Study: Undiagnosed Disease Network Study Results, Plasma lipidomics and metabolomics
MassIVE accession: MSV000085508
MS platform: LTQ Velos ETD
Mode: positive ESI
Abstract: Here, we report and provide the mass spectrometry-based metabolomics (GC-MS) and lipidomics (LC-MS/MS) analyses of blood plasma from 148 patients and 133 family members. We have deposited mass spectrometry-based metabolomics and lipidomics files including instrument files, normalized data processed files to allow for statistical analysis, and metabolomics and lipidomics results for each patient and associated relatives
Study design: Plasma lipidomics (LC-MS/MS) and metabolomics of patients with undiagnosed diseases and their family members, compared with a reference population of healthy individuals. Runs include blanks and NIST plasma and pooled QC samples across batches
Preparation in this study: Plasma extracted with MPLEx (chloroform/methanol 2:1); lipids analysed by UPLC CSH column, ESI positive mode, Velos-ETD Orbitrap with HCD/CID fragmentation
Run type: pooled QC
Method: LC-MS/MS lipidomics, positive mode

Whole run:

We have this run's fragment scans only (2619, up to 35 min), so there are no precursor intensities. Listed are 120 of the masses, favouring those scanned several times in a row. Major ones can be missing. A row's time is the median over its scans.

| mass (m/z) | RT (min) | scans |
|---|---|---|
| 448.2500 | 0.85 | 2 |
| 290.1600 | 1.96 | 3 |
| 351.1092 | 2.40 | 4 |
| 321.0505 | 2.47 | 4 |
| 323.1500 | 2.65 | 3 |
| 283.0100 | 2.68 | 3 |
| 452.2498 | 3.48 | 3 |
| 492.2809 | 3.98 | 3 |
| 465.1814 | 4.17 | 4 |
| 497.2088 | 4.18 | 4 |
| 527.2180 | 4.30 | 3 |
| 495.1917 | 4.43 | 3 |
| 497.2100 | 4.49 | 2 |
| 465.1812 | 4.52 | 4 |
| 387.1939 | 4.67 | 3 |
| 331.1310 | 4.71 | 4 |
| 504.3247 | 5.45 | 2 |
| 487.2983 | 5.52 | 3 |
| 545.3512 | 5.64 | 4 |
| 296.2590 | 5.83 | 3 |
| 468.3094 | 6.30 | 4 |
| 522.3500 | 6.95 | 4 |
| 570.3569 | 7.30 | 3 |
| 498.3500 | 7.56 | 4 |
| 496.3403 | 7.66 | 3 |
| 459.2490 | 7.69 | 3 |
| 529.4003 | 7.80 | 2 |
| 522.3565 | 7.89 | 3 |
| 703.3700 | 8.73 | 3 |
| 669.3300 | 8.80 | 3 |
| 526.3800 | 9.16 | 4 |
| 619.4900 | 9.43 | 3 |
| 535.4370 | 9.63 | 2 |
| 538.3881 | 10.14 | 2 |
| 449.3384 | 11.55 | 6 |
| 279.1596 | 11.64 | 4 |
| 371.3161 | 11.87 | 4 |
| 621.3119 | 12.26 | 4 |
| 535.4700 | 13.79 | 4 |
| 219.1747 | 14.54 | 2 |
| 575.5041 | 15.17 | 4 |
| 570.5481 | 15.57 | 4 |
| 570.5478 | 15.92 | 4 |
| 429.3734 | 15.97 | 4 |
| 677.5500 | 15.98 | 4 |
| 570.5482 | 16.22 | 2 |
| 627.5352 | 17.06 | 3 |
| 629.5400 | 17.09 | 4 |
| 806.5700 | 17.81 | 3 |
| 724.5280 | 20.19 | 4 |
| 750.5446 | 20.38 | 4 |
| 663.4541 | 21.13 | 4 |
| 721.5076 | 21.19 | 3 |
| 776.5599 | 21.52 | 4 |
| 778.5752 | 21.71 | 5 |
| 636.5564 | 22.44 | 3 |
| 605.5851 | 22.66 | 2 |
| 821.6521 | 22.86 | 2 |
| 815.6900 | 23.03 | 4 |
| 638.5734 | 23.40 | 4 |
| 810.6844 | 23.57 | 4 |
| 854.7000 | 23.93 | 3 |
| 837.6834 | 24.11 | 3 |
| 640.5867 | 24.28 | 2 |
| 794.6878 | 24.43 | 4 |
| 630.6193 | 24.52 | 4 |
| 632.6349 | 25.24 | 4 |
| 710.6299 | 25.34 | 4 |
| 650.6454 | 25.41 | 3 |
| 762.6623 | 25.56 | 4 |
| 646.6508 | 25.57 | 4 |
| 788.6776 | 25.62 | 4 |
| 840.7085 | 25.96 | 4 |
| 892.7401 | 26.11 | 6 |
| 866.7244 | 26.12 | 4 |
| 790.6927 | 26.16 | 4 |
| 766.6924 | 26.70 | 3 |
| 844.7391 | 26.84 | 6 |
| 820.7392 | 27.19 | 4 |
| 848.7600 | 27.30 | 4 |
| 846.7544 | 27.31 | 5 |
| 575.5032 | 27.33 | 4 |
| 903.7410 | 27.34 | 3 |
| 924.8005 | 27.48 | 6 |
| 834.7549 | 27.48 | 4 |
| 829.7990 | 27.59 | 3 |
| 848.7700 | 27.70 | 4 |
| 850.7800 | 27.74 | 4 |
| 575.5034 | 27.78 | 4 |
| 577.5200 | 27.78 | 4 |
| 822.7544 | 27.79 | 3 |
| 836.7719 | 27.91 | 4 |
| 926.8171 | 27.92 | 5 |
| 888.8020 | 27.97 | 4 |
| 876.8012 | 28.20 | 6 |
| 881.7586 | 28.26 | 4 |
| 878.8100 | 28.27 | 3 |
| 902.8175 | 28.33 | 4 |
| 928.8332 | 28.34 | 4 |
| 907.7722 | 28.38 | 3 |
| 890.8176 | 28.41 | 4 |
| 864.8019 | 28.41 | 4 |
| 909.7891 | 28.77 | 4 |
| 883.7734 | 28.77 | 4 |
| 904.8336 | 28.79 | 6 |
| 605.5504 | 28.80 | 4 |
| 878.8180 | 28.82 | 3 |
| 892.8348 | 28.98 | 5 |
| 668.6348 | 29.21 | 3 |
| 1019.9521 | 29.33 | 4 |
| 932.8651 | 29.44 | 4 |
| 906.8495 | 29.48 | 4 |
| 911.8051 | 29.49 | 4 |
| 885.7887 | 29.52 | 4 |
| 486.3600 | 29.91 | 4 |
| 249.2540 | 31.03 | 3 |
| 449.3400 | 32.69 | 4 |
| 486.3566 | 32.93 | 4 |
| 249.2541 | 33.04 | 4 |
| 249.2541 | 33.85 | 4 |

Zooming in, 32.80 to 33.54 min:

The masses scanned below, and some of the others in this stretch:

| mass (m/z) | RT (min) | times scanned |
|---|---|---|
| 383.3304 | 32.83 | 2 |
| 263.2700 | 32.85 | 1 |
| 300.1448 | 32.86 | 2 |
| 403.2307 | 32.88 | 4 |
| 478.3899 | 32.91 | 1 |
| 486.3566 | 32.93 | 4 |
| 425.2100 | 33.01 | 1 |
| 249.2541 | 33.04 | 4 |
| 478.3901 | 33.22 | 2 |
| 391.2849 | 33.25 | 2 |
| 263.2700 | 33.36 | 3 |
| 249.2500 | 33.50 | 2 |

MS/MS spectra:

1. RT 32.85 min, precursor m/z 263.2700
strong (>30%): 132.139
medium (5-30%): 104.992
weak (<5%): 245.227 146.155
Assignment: Ion formula probably C14H35N2O2+. Estimated probability 0.74.
Peak formulas, by exact mass: 132.139 C7H18NO+

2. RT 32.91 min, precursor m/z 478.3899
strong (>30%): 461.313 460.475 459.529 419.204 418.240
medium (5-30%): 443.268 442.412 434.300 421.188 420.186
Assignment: Ion formula probably C29H52NO4+. Some main peaks are unassigned, so the spectrum may be mixed.

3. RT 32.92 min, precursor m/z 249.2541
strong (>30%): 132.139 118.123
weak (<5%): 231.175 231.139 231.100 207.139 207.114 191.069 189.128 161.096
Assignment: Low-mass fragments fit 132.139 C7H18NO+, 118.123 C6H16NO+. No formula scored well. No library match.

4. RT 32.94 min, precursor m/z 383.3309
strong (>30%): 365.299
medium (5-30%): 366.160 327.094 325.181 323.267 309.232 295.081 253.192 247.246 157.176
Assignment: Ion formula probably C27H43O+. This scan alone may not settle the call.

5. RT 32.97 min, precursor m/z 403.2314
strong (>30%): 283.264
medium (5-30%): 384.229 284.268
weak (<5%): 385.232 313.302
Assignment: Ion formula probably C20H35O8+. This scan alone may not settle the call. Estimated probability 0.83.

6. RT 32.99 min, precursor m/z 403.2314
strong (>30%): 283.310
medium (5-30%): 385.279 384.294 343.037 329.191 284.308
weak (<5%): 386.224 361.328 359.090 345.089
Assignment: Ion formula probably C20H35O8+. This scan alone may not settle the call. Some main peaks are unassigned, so the spectrum may be mixed.

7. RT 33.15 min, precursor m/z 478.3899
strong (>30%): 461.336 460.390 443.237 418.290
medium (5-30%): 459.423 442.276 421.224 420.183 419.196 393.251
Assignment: Ion formula probably C29H52NO4+. This scan alone may not settle the call. Some main peaks are unassigned, so the spectrum may be mixed.

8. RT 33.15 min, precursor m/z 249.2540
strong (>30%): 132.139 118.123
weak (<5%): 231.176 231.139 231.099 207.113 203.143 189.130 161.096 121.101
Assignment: Low-mass fragments fit 132.139 C7H18NO+, 118.123 C6H16NO+. No formula scored well. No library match.

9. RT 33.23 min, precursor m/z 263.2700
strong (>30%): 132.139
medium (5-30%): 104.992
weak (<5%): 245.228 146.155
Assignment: Ion formula probably C14H35N2O2+. Estimated probability 0.74.
Peak formulas, by exact mass: 132.139 C7H18NO+

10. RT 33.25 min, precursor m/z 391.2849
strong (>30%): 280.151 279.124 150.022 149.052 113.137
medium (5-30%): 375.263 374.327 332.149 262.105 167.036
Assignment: Ion formula probably C24H39O4+. Some main peaks are unassigned, so the spectrum may be mixed.

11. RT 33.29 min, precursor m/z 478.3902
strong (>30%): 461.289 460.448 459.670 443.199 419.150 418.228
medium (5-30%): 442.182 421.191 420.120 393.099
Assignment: Ion formula probably C29H52NO4+. Some main peaks are unassigned, so the spectrum may be mixed.

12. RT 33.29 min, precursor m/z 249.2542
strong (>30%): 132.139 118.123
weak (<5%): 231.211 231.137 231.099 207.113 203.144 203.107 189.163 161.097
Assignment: Low-mass fragments fit 132.139 C7H18NO+, 118.123 C6H16NO+. No formula scored well. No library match.

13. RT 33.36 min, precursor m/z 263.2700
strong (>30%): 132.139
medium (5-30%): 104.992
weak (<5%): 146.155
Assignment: Ion formula probably C14H35N2O2+. Estimated probability 0.74.
Peak formulas, by exact mass: 132.139 C7H18NO+

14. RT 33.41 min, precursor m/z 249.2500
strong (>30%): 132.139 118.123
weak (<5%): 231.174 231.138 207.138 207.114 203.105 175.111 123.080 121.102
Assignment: No formula scored well. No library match.

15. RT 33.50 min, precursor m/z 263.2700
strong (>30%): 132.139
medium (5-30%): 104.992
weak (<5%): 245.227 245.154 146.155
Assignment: Ion formula probably C14H35N2O2+. Estimated probability 0.74.
Peak formulas, by exact mass: 132.139 C7H18NO+

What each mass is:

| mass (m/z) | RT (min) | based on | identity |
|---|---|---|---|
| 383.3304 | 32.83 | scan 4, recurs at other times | tentatively C27H43O+ (perhaps background, or a peak's tail) |
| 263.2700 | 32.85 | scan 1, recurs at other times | tentatively C14H35N2O2+ (perhaps background, or a peak's tail) |
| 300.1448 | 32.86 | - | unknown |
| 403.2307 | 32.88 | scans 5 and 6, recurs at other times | tentatively C20H35O8+ (perhaps background, or a peak's tail) |
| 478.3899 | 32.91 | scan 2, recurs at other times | tentatively C29H52NO4+ (the spectrum may be mixed) (perhaps background, or a peak's tail) |
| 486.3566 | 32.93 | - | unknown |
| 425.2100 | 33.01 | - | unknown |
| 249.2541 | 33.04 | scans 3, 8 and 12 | unknown |
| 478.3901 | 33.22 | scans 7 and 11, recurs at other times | tentatively C29H52NO4+ (the spectrum may be mixed) (perhaps background, or a peak's tail) |
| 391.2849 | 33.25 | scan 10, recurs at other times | tentatively C24H39O4+ (the spectrum may be mixed) (perhaps background, or a peak's tail) |
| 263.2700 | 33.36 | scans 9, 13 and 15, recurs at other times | tentatively C14H35N2O2+ (perhaps background, or a peak's tail) |
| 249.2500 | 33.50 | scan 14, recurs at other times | unknown (perhaps background, or a peak's tail) |